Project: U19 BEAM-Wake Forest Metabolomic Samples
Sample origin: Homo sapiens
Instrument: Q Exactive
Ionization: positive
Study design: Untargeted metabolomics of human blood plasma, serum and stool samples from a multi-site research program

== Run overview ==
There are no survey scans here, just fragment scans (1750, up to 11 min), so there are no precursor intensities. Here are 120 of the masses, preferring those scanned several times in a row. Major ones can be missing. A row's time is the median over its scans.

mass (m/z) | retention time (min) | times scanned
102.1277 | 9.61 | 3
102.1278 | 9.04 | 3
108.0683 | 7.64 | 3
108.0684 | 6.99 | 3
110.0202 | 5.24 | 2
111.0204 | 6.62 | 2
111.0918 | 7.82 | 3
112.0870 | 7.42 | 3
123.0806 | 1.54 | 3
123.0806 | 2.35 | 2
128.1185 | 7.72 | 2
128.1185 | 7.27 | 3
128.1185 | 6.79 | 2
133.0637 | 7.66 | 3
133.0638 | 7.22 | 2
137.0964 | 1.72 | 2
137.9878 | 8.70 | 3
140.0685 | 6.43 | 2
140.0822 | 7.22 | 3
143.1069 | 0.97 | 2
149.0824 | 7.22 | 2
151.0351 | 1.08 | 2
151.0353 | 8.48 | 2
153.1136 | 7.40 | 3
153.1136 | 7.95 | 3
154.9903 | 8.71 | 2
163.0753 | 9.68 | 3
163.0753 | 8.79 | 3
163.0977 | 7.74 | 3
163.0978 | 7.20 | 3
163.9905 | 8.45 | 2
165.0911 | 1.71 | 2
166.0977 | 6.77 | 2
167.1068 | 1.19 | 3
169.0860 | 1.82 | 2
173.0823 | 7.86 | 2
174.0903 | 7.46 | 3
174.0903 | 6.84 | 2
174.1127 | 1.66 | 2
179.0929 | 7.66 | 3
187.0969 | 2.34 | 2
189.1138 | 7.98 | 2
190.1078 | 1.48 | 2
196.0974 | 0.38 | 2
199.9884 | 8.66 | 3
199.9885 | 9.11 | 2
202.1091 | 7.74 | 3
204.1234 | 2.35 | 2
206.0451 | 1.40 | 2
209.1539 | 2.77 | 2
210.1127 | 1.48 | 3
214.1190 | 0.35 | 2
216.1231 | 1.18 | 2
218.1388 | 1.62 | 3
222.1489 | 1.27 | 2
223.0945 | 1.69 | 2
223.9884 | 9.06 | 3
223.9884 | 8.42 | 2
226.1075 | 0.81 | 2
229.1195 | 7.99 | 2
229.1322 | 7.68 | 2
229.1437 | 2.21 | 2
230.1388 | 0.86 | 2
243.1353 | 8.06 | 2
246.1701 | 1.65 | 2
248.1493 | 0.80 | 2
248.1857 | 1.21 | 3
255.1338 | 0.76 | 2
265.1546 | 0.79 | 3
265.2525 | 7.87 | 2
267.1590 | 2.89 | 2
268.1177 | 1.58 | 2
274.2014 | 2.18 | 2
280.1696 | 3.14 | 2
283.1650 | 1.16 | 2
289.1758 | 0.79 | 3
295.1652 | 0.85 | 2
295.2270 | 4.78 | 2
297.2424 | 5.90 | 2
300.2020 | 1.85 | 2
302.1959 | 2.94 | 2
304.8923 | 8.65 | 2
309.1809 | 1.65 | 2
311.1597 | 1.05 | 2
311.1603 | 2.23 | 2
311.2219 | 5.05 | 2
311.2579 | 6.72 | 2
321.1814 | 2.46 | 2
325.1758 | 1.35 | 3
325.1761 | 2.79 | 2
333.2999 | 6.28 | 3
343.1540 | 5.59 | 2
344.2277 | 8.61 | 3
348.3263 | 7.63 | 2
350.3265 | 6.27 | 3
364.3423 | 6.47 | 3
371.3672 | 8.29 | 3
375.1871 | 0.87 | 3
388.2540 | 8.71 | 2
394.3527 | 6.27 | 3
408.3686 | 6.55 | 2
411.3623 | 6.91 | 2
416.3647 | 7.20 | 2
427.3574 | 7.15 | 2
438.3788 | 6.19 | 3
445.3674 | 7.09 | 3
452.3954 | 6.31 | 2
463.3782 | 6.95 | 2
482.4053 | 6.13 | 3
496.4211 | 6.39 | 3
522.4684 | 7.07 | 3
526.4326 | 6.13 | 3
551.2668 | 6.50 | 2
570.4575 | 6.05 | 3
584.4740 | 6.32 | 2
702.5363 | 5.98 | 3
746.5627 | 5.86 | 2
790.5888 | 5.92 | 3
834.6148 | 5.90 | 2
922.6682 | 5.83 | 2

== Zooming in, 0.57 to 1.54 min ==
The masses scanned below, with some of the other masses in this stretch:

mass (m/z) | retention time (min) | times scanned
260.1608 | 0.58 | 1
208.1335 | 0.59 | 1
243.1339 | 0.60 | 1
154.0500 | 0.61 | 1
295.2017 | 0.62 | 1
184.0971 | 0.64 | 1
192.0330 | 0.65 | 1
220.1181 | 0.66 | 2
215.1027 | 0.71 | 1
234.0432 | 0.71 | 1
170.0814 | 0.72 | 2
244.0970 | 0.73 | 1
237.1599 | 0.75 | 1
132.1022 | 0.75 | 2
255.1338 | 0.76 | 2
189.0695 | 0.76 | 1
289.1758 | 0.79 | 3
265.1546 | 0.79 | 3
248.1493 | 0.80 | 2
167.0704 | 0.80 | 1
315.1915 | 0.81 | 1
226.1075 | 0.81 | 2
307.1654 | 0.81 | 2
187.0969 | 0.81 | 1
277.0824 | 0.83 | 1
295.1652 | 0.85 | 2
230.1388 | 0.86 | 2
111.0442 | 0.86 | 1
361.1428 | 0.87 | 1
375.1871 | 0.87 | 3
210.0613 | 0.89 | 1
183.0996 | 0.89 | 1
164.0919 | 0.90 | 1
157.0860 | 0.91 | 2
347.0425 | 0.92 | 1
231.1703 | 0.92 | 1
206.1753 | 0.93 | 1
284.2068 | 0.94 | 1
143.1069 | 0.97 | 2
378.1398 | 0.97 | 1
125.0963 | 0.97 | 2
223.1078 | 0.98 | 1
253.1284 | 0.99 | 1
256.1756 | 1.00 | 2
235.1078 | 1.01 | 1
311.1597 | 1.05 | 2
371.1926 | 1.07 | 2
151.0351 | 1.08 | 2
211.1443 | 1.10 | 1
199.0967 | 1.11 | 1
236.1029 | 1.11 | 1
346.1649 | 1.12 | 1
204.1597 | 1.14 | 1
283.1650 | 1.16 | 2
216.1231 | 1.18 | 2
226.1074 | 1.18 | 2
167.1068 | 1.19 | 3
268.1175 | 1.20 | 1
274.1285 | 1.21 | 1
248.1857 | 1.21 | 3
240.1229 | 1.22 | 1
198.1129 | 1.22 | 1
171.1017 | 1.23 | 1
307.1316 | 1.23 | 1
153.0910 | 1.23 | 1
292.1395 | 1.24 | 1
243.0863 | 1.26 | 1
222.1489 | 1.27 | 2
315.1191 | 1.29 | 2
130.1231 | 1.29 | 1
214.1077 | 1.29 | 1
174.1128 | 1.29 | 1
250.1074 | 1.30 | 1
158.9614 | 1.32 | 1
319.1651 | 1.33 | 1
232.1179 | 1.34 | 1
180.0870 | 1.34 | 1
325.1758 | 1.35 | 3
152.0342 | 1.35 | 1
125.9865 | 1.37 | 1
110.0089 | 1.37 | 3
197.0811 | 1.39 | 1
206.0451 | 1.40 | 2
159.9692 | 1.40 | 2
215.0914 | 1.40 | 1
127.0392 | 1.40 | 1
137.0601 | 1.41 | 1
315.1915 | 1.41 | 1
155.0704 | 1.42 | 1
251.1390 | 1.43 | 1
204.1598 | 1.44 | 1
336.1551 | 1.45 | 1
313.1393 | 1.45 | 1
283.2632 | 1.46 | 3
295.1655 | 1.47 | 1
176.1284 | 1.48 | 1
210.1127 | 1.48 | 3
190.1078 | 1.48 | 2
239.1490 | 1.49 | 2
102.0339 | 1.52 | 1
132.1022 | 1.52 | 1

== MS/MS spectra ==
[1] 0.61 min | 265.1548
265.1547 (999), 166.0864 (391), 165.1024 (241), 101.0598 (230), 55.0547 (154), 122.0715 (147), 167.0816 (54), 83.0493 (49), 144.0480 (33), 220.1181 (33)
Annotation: The ion is C14H21N2O3+. Estimated probability 0.99.
Peak formulas, by exact mass:
- 55.0547 = C4H7+
- 83.0493 = C5H7O+
- 101.0598 = C5H9O2+
- 165.1024 = C9H13N2O+
- 166.0864 = C9H12NO2+ loss of C5H9NO
- 167.0816 = C8H11N2O2+ loss of C6H10O
- 265.1547 = precursor

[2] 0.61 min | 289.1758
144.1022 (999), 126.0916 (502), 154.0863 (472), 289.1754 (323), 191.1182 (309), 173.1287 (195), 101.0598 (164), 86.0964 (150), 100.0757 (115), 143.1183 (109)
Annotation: Likely formula C13H24N2O5 ([M+H]+, ion C13H25N2O5+). Estimated probability 0.94.
Peak formulas, by exact mass:
- 86.0964 = C5H12N+
- 100.0757 = C5H10NO+
- 101.0598 = C5H9O2+
- 126.0916 = C7H12NO+
- 143.1183 = C7H15N2O+
- 144.1022 = C7H14NO2+
- 154.0863 = C8H12NO2+
- 173.1287 = C8H17N2O2+
- 191.1182 = C11H15N2O+
- 289.1754 = precursor

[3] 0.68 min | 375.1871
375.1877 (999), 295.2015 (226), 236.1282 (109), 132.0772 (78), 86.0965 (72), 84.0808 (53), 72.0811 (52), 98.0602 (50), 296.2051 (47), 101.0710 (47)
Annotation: Likely formula C15H26N4O7 ([M+H]+, ion C15H27N4O7+). A better scan would help confirm this. Estimated probability 0.89.
Peak formulas, by exact mass:
- 72.0811 = C4H10N+
- 84.0808 = C5H10N+
- 86.0965 = C5H12N+
- 98.0602 = C5H8NO+
- 101.0710 = C4H9N2O+
- 132.0772 = C4H10N3O2+
- 236.1282 = C13H18NO3+
- 375.1877 = precursor

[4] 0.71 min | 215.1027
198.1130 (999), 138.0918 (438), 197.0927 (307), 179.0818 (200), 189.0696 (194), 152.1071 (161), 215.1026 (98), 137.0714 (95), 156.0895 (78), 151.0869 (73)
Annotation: Likely formula C9H14N2O4 ([M+H]+, ion C9H15N2O4+). Much of the strong signal is not assigned to this ion.

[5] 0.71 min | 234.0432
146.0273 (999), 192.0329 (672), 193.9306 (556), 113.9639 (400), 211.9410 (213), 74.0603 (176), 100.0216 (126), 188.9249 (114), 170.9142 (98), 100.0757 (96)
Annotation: Likely formula C8H11NO5S ([M+H]+, ion C8H12NO5S+). Estimated probability 0.90. Class: Carboxylic acids and derivatives.
Ranked candidates for C8H11NO5S [M+H]+:
- 43% 3-acetyl-2-methyl-1,3-thiazolidine-2,4-dicarboxylic acid, CC(=O)N1C(C(=O)O)CSC1(C)C(=O)O
- 4% 3-acetylsulfanyl-2-(2-oxopropanoylamino)propanoic acid, CC(=O)SCC(NC(=O)C(C)=O)C(=O)O
- 53% something else
Peak formulas, by exact mass:
- 74.0603 = C3H8NO+
- 100.0216 = C4H6NS+
- 100.0757 = C5H10NO+
- 113.9639 = C3NO2S+
- 146.0273 = C5H8NO2S+ loss of C3H4O3
- 192.0329 = C6H10NO4S+ loss of C2H2O

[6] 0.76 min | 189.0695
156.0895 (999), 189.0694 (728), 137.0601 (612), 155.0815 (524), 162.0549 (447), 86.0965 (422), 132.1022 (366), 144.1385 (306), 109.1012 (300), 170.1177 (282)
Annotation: Losses from the precursor: H2S to 155.0815. Low-mass fragments fit 155.0815 C7H11N2O2+, 109.1012 C8H13+, 86.0965 C5H12N+.

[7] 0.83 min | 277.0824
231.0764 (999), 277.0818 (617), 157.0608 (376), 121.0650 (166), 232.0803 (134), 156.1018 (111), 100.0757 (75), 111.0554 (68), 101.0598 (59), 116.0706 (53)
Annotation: Tentative composition C13H13N2O5+. A better scan would help confirm this. Estimated probability 0.71.
Peak formulas, by exact mass:
- 101.0598 = C5H9O2+
- 111.0554 = C5H7N2O+
- 121.0650 = C8H9O+
- 157.0608 = C6H9N2O3+
- 231.0764 = C12H11N2O3+ loss of CH2O2
- 277.0818 = precursor

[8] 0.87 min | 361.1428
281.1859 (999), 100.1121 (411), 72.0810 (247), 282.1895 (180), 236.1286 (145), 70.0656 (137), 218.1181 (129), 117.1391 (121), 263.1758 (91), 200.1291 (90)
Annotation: Losses from the precursor: SO3 to 281.1859. Low-mass fragments fit 117.1391 C6H17N2+, 100.1121 C6H14N+, 72.0810 C4H10N+, 70.0656 C4H8N+. Candidate ion formulas, none certain: C15H25N2O6S+ 0.49.

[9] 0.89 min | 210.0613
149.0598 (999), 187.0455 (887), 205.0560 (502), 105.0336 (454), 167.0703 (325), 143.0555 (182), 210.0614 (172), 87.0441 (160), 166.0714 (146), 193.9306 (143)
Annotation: Tentative composition C6H12NO7+. A better scan would help confirm this. Much of the strong signal is not assigned to this ion.

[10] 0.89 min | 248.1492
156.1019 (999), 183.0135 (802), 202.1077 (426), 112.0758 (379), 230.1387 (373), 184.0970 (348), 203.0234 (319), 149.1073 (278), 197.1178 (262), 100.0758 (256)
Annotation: Likely formula C11H21NO5 ([M+H]+, ion C11H22NO5+). Estimated probability 0.82.
Peak formulas, by exact mass:
- 100.0758 = C5H10NO+
- 112.0758 = C6H10NO+
- 156.1019 = C8H14NO2+ loss of C3H8O3
- 184.0970 = C9H14NO3+
- 202.1077 = C9H16NO4+ loss of C2H6O
- 230.1387 = C11H20NO4+ loss of H2O

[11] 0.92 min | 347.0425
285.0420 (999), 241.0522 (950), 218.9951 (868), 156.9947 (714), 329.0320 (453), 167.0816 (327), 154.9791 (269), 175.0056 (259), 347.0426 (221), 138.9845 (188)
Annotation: Likely metal adduct ion. Estimated probability 0.59.

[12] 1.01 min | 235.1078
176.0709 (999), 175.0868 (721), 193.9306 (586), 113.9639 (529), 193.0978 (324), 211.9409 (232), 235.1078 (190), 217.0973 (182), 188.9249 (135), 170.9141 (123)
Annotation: Likely formula C12H14N2O3 ([M+H]+, ion C12H15N2O3+). Estimated probability 0.79.
Peak formulas, by exact mass:
- 175.0868 = C10H11N2O+ loss of C2H4O2
- 176.0709 = C10H10NO2+ loss of C2H5NO
- 193.0978 = C10H13N2O2+ loss of C2H2O
- 217.0973 = C12H13N2O2+ loss of H2O
- 235.1078 = precursor

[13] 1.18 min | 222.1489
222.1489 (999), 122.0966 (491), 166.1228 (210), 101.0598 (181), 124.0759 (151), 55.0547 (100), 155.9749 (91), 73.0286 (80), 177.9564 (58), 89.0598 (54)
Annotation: Tentative composition C13H20NO2+. Estimated probability 0.77.
Peak formulas, by exact mass:
- 55.0547 = C4H7+
- 73.0286 = C3H5O2+
- 101.0598 = C5H9O2+
- 122.0966 = C8H12N+
- 124.0759 = C7H10NO+ loss of C6H10O
- 166.1228 = C10H16NO+ loss of C3H4O
- 222.1489 = precursor

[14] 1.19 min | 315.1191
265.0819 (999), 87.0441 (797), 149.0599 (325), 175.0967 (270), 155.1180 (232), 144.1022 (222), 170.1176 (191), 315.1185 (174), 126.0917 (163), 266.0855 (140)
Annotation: Candidate ion formulas, none certain: C13H19N2O7+ 0.86. If right, neutral C13H18N2O7, [M+H]+. Under C13H19N2O7+: assigned product ions: 265.0819 C12H13N2O5+, 175.0967 C8H15O4+, 170.1176 C9H16NO2+, 155.1180 C8H15N2O+, 149.0599 C9H9O2+, 144.1022 C7H14NO2+, 126.0917 C7H12NO+, 87.0441 C4H7O2+.

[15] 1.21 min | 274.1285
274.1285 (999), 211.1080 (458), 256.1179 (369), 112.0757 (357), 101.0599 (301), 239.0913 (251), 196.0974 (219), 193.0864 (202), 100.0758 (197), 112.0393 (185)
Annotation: Tentative composition C12H20NO6+. Estimated probability 0.78.
Peak formulas, by exact mass:
- 100.0758 = C5H10NO+
- 101.0599 = C5H9O2+
- 112.0393 = C5H6NO2+
- 112.0757 = C6H10NO+
- 193.0864 = C11H13O3+
- 196.0974 = C10H14NO3+ loss of C2H6O3
- 239.0913 = C12H15O5+ loss of H2O + NH3
- 256.1179 = C12H18NO5+ loss of H2O
- 274.1285 = precursor

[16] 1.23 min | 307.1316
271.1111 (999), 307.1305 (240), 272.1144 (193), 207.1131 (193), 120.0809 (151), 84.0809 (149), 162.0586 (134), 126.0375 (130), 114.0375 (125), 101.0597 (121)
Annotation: Losses from the precursor: 2 H2O to 271.1111. Low-mass fragments fit 120.0809 C8H10N+, 101.0597 C5H9O2+, 84.0809 C5H10N+. Candidate ion formulas, none certain: C12H23N2O5S+ 0.12.

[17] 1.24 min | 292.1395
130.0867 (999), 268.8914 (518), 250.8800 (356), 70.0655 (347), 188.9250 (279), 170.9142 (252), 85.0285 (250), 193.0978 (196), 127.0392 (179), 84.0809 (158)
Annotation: Likely formula C12H21NO7 ([M+H]+, ion C12H22NO7+). Estimated probability 0.75.
Peak formulas, by exact mass:
- 70.0655 = C4H8N+
- 84.0809 = C5H10N+
- 85.0285 = C4H5O2+
- 127.0392 = C6H7O3+
- 130.0867 = C6H12NO2+

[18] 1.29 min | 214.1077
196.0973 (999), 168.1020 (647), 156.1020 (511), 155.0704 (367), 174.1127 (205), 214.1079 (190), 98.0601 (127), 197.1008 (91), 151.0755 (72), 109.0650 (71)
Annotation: The ion is C10H16NO4+. Estimated probability 1.00.
Peak formulas, by exact mass:
- 98.0601 = C5H8NO+
- 109.0650 = C7H9O+
- 151.0755 = C9H11O2+ loss of CH5NO2
- 155.0704 = C8H11O3+ loss of C2H5NO
- 156.1020 = C8H14NO2+ loss of C2H2O2
- 168.1020 = C9H14NO2+ loss of CH2O2
- 196.0973 = C10H14NO3+ loss of H2O
- 214.1079 = precursor

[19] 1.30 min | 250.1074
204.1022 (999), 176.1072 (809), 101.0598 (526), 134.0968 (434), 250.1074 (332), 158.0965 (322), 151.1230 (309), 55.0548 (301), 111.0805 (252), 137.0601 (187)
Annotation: The ion is C13H16NO4+. Estimated probability 1.00.
Peak formulas, by exact mass:
- 55.0548 = C4H7+
- 101.0598 = C5H9O2+
- 111.0805 = C7H11O+
- 134.0968 = C9H12N+
- 137.0601 = C8H9O2+
- 158.0965 = C11H12N+ loss of C2H4O4
- 176.1072 = C11H14NO+ loss of C2H2O3
- 204.1022 = C12H14NO2+ loss of CH2O2
- 250.1074 = precursor

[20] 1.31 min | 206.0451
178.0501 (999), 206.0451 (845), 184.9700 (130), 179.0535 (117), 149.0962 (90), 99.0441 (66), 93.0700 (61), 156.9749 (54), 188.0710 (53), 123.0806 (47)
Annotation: Tentatively xanthurenic acid, O=C(O)c1cc(O)c2cccc(O)c2n1 (C10H7NO4, [M+H]+). A better scan would help confirm this. Estimated probability 0.54.
Ranked candidates for C10H7NO4 [M+H]+:
- 54% xanthurenic acid, O=C(O)c1cc(O)c2cccc(O)c2n1
- 46% something else
Peak formulas, by exact mass:
- 178.0501 = C9H8NO3+ loss of CO
- 206.0451 = precursor

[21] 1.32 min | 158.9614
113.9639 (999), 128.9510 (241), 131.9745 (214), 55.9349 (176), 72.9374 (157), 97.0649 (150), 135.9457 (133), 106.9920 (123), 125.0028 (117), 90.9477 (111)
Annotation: Likely salt cluster ion. Estimated probability 0.80.

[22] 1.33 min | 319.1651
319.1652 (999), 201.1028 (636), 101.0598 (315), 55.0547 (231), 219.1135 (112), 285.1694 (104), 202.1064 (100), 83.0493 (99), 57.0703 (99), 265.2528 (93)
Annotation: Tentative composition C17H23N2O4+. Estimated probability 0.54.
Ranked candidates for C17H22N2O4 [M+H]+:
- 15% CC(C)(C)OC(=O)N1CCC2(CC1)OC(=O)Nc1ccccc12
- 85% something else
Peak formulas, by exact mass:
- 55.0547 = C4H7+
- 57.0703 = C4H9+
- 83.0493 = C5H7O+
- 101.0598 = C5H9O2+
- 201.1028 = C12H13N2O+
- 219.1135 = C12H15N2O2+
- 319.1652 = precursor

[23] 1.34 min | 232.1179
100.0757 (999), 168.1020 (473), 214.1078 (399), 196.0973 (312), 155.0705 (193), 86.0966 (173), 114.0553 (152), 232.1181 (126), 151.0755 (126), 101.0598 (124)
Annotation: The ion is C10H18NO5+. Estimated probability 0.99.
Peak formulas, by exact mass:
- 86.0966 = C5H12N+
- 100.0757 = C5H10NO+
- 101.0598 = C5H9O2+
- 114.0553 = C5H8NO2+
- 151.0755 = C9H11O2+
- 155.0705 = C8H11O3+ loss of C2H7NO2
- 168.1020 = C9H14NO2+ loss of CH2O2 + H2O
- 196.0973 = C10H14NO3+ loss of 2 H2O
- 214.1078 = C10H16NO4+ loss of H2O
- 232.1181 = precursor

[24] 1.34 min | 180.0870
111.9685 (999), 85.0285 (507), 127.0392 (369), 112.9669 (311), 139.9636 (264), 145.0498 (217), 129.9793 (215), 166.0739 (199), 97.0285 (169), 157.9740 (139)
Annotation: Likely formula C6H10O5 ([M+NH4]+, ion C6H14NO5+). Much of the strong signal is not assigned to this ion.

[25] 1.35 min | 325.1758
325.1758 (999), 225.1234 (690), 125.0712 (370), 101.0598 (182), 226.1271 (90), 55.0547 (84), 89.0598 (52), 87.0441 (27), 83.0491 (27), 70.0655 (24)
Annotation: Likely formula C16H24N2O5 ([M+H]+, ion C16H25N2O5+). A better scan would help confirm this. Estimated probability 0.77.
Peak formulas, by exact mass:
- 55.0547 = C4H7+
- 89.0598 = C4H9O2+
- 101.0598 = C5H9O2+
- 125.0712 = C6H9N2O+
- 225.1234 = C11H17N2O3+
- 325.1758 = precursor

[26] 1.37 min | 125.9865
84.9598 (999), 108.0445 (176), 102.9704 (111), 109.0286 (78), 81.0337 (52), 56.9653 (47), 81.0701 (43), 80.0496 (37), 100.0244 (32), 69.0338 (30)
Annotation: Probably not a sample metabolite as such: calcium adduct ion, CaC3H4NO2+. Estimated probability 0.65.

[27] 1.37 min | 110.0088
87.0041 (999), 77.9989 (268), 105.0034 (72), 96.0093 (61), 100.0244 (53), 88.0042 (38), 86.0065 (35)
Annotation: Probably not a sample metabolite as such: magnesium adduct ion, MgC3H4NO2+. Estimated probability 0.94.

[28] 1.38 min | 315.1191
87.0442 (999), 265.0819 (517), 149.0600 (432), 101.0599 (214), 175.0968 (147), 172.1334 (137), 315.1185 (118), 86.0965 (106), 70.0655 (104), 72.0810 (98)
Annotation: Low-mass fragments fit 172.1334 C9H18NO2+, 101.0599 C5H9O2+, 87.0442 C4H7O2+, 86.0965 C5H12N+, 72.0810 C4H10N+, 70.0655 C4H8N+. Candidate ion formulas, none certain: C13H19N2O7+ 0.36.

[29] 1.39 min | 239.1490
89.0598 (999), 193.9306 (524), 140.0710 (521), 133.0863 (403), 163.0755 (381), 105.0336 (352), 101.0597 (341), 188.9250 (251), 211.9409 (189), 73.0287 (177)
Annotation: Likely formula C10H22O6 ([M+H]+, ion C10H23O6+). Estimated probability 0.71.
Ranked candidates for C10H22O6 [M+H]+:
- 22% pentaethylene glycol, OCCOCCOCCOCCOCCO
- 78% something else
Peak formulas, by exact mass:
- 73.0287 = C3H5O2+
- 89.0598 = C4H9O2+
- 101.0597 = C5H9O2+
- 105.0336 = C7H5O+
- 133.0863 = C6H13O3+

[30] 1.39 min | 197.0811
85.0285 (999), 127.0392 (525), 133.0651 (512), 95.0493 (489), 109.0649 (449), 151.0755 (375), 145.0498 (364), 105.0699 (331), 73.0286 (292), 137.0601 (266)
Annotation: Level 4: C10H12O4 | [M+H]+.
Peak formulas, by exact mass:
- 73.0286 = C3H5O2+
- 85.0285 = C4H5O2+
- 95.0493 = C6H7O+
- 105.0699 = C8H9+ loss of C2H4O4
- 109.0649 = C7H9O+ loss of C3H4O3
- 127.0392 = C6H7O3+ loss of C4H6O
- 133.0651 = C9H9O+ loss of CH2O2 + H2O
- 137.0601 = C8H9O2+ loss of C2H4O2
- 145.0498 = C6H9O4+ loss of C4H4
- 151.0755 = C9H11O2+ loss of CH2O2

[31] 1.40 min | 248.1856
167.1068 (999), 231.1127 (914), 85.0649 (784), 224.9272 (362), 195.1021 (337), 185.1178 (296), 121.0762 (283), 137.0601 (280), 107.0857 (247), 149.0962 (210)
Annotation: Likely formula C12H22O4 ([M+NH4]+, ion C12H26NO4+).

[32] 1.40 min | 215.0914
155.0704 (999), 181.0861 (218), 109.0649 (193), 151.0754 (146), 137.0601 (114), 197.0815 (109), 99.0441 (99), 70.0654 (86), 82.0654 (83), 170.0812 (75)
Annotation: Likely formula C10H14O5 ([M+H]+, ion C10H15O5+). Estimated probability 0.89.
Peak formulas, by exact mass:
- 99.0441 = C5H7O2+
- 109.0649 = C7H9O+
- 137.0601 = C8H9O2+ loss of C2H6O3
- 151.0754 = C9H11O2+ loss of CH2O2 + H2O
- 155.0704 = C8H11O3+ loss of C2H4O2
- 197.0815 = C10H13O4+ loss of H2O

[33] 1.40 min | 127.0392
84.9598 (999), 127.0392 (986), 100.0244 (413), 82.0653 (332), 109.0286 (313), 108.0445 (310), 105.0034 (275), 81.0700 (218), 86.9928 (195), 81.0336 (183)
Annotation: Tentative composition C6H7O3+. A better scan would help confirm this. Much of the strong signal is not assigned to this ion.

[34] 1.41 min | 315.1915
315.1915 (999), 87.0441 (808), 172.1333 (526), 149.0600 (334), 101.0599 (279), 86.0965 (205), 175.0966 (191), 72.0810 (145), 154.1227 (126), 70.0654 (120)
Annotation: Tentative composition C15H27N2O5+. Estimated probability 0.61.
Peak formulas, by exact mass:
- 70.0654 = C4H8N+
- 72.0810 = C4H10N+
- 86.0965 = C5H12N+
- 87.0441 = C4H7O2+
- 101.0599 = C5H9O2+
- 149.0600 = C9H9O2+
- 154.1227 = C9H16NO+
- 172.1333 = C9H18NO2+
- 175.0966 = C8H15O4+
- 315.1915 = precursor

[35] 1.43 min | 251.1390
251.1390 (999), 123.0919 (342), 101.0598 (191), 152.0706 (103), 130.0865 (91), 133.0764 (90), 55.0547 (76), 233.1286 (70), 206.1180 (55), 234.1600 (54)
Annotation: Likely formula C13H18N2O3 ([M+H]+, ion C13H19N2O3+). Estimated probability 0.86.
Peak formulas, by exact mass:
- 55.0547 = C4H7+
- 101.0598 = C5H9O2+
- 123.0919 = C7H11N2+
- 130.0865 = C6H12NO2+
- 133.0764 = C8H9N2+
- 152.0706 = C8H10NO2+ loss of C5H9NO
- 206.1180 = C12H16NO2+ loss of CH3NO
- 233.1286 = C13H17N2O2+ loss of H2O
- 251.1390 = precursor

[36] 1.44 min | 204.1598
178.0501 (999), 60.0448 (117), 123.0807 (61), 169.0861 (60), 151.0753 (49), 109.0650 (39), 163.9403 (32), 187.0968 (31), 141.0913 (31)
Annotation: The ion is C10H22NO3+. A better scan would help confirm this. Much of the strong signal is not assigned to this ion.

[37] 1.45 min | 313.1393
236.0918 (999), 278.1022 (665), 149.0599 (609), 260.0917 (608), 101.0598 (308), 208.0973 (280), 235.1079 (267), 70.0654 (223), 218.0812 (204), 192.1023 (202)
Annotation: Likely formula C14H17NO6 ([M+NH4]+, ion C14H21N2O6+). Estimated probability 0.77.
Peak formulas, by exact mass:
- 70.0654 = C4H8N+
- 101.0598 = C5H9O2+
- 149.0599 = C9H9O2+
- 192.1023 = C11H14NO2+
- 208.0973 = C11H14NO3+
- 218.0812 = C12H12NO3+
- 235.1079 = C12H15N2O3+ loss of C2H6O3
- 236.0918 = C12H14NO4+ loss of C2H7NO2
- 260.0917 = C14H14NO4+ loss of 2 H2O + NH3
- 278.1022 = C14H16NO5+ loss of H2O + NH3

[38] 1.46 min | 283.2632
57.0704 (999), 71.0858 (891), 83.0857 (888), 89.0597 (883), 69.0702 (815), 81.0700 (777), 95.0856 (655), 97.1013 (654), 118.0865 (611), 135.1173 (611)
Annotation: Low-mass fragments fit 97.1013 C7H13+, 95.0856 C7H11+, 89.0597 C4H9O2+, 83.0857 C6H11+, 81.0700 C6H9+, 71.0858 C5H11+, 69.0702 C5H9+, 57.0704 C4H9+.

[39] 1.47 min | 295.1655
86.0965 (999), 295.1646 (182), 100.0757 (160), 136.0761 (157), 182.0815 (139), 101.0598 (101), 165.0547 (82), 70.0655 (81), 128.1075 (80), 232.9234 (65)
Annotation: [M+H]+ of C15H22N2O4; probably H-Leu-Tyr-OH, CC(C)CC(N)C(=O)NC(Cc1ccc(O)cc1)C(=O)O or a near isomer. Estimated probability 0.73.
Ranked candidates for C15H22N2O4 [M+H]+:
- 28% H-Leu-Tyr-OH, CC(C)CC(N)C(=O)NC(Cc1ccc(O)cc1)C(=O)O
- 11% Ile-Tyr, CCC(C)C(N)C(=O)NC(Cc1ccc(O)cc1)C(=O)O
- 3% 2-(6-aminohexanoylamino)-3-(4-hydroxyphenyl)propanoic acid, NCCCCCC(=O)NC(Cc1ccc(O)cc1)C(=O)O
- 58% something else
Peak formulas, by exact mass:
- 70.0655 = C4H8N+
- 86.0965 = C5H12N+
- 100.0757 = C5H10NO+
- 101.0598 = C5H9O2+
- 128.1075 = C7H14NO+
- 136.0761 = C8H10NO+
- 165.0547 = C9H9O3+
- 182.0815 = C9H12NO3+
- 295.1646 = precursor

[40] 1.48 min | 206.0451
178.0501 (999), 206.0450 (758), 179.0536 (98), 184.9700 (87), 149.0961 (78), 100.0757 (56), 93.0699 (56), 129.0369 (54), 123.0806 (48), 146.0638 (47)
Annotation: Tentatively xanthurenic acid, O=C(O)c1cc(O)c2cccc(O)c2n1 (C10H7NO4, [M+H]+). A better scan would help confirm this. Estimated probability 0.69.
Ranked candidates for C10H7NO4 [M+H]+:
- 69% xanthurenic acid, O=C(O)c1cc(O)c2cccc(O)c2n1
- 31% something else
Peak formulas, by exact mass:
- 178.0501 = C9H8NO3+ loss of CO
- 206.0450 = precursor

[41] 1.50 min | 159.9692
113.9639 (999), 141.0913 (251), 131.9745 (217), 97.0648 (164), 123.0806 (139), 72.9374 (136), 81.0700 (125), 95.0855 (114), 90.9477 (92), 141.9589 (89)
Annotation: Likely inorganic or metal-containing ion. Estimated probability 0.80.

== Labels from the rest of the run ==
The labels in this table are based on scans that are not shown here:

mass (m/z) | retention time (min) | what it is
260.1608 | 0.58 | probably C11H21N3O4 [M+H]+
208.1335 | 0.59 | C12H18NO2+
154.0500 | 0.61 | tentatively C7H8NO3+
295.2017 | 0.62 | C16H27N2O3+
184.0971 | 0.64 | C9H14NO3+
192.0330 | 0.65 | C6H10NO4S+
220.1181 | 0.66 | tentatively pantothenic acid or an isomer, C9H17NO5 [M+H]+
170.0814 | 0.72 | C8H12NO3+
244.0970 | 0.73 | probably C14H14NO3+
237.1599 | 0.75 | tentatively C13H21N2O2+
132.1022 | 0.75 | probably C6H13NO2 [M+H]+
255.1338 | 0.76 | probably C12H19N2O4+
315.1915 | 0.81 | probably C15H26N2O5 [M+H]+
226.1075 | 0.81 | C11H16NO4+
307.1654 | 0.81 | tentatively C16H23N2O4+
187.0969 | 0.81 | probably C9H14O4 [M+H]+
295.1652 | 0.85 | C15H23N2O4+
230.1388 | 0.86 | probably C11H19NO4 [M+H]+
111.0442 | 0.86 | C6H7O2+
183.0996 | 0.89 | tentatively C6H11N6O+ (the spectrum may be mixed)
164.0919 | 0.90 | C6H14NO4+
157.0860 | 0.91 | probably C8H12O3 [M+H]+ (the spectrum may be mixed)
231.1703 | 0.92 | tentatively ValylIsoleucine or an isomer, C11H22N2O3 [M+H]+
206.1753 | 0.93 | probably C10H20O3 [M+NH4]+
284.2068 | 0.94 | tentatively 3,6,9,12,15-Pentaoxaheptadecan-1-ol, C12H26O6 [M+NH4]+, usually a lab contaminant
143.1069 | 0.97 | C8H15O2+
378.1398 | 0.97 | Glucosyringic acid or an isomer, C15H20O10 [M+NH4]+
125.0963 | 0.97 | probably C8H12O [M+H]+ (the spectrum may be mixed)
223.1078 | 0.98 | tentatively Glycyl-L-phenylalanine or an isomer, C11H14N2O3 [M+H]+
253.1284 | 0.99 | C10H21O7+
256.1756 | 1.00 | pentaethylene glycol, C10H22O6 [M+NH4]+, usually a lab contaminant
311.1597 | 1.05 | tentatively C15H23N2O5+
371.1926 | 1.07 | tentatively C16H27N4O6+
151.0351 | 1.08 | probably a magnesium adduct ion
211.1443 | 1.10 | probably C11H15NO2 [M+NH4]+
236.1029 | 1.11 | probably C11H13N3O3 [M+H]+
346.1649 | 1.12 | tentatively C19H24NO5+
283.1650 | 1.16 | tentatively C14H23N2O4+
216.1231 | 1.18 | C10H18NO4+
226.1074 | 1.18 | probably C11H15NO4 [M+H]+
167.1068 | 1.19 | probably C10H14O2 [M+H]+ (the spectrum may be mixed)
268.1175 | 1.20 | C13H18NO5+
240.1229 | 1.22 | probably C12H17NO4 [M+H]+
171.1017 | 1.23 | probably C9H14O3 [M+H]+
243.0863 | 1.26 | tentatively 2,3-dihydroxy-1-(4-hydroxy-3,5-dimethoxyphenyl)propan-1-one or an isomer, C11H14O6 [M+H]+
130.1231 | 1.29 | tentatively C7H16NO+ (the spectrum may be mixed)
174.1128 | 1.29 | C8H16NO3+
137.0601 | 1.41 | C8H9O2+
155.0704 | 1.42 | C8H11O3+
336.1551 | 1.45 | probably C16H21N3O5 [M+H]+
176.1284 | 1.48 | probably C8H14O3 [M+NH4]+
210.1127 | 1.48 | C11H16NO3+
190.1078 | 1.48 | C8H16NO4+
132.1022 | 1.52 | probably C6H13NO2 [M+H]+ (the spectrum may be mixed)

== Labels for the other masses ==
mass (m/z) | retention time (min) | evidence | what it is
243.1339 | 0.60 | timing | probably [M+H-NH3]+ of the molecule that gives 260.1608 (C11H21N3O4)
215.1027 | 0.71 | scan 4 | probably C9H14N2O4 [M+H]+ (the spectrum may be mixed)
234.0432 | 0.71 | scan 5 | probably C8H11NO5S [M+H]+
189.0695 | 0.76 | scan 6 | not assigned
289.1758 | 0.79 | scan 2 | probably C13H24N2O5 [M+H]+
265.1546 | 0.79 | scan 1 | C14H21N2O3+
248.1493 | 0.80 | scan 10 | probably C11H21NO5 [M+H]+
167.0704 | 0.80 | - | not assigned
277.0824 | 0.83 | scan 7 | tentatively C13H13N2O5+
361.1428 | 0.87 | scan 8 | not assigned
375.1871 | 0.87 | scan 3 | probably C15H26N4O7 [M+H]+
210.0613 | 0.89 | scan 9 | tentatively C6H12NO7+ (the spectrum may be mixed)
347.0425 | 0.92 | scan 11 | probably a metal adduct ion
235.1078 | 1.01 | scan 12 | probably C12H14N2O3 [M+H]+
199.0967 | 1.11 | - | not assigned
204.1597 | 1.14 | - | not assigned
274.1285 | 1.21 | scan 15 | tentatively C12H20NO6+
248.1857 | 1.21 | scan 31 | probably C12H22O4 [M+NH4]+
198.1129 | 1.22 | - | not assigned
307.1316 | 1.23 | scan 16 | not assigned
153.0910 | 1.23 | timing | probably [M+H-H2O]+ of the molecule that gives 171.1017 (C9H14O3)
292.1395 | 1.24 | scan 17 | probably C12H21NO7 [M+H]+
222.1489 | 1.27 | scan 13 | tentatively C13H20NO2+
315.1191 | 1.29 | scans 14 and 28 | not assigned
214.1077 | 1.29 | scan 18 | C10H16NO4+
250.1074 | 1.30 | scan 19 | C13H16NO4+
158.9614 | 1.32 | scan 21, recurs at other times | probably a salt cluster ion (perhaps background, or a peak's tail)
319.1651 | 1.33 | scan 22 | tentatively C17H23N2O4+
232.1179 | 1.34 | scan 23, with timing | probably [M+NH4]+ of the molecule that gives 215.0914 (C10H14O5)
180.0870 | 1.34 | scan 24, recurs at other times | probably C6H10O5 [M+NH4]+ (the spectrum may be mixed) (perhaps background, or a peak's tail)
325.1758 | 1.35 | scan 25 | probably C16H24N2O5 [M+H]+
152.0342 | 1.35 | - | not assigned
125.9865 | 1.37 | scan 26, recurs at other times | probably a calcium adduct ion (perhaps background, or a peak's tail)
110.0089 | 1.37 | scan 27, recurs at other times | probably a magnesium adduct ion (perhaps background, or a peak's tail)
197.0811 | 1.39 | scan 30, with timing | probably [M+H-H2O]+ of the molecule that gives 215.0914 (C10H14O5)
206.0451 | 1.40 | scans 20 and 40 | tentatively xanthurenic acid, C10H7NO4 [M+H]+
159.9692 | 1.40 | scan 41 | probably an inorganic or metal-containing ion
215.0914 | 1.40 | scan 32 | probably C10H14O5 [M+H]+
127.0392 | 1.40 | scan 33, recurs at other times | tentatively C6H7O3+ (the spectrum may be mixed) (perhaps background, or a peak's tail)
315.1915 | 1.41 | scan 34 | tentatively C15H27N2O5+
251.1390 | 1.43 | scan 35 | probably C13H18N2O3 [M+H]+
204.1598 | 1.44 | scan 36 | probably C10H22NO3+ (the spectrum may be mixed)
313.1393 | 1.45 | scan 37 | probably C14H17NO6 [M+NH4]+
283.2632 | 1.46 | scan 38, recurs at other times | not assigned (perhaps background, or a peak's tail)
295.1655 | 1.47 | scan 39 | likely H-Leu-Tyr-OH or an isomer, C15H22N2O4 [M+H]+
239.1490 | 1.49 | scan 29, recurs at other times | probably C10H22O6 [M+H]+ (perhaps background, or a peak's tail)
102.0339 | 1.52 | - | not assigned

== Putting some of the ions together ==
- At 0.58 min, 2 masses probably come from one molecule, C11H21N3O4: 260.1608 [M+H]+ and 243.1339 [M+H-NH3]+.
- At 1.23 min, 2 masses probably come from one molecule, C9H14O3: 171.1017 [M+H]+ and 153.0910 [M+H-H2O]+.
- At 1.40 min, 3 masses probably come from one molecule, C10H14O5: 215.0914 [M+H]+, 232.1179 [M+NH4]+ and 197.0811 [M+H-H2O]+.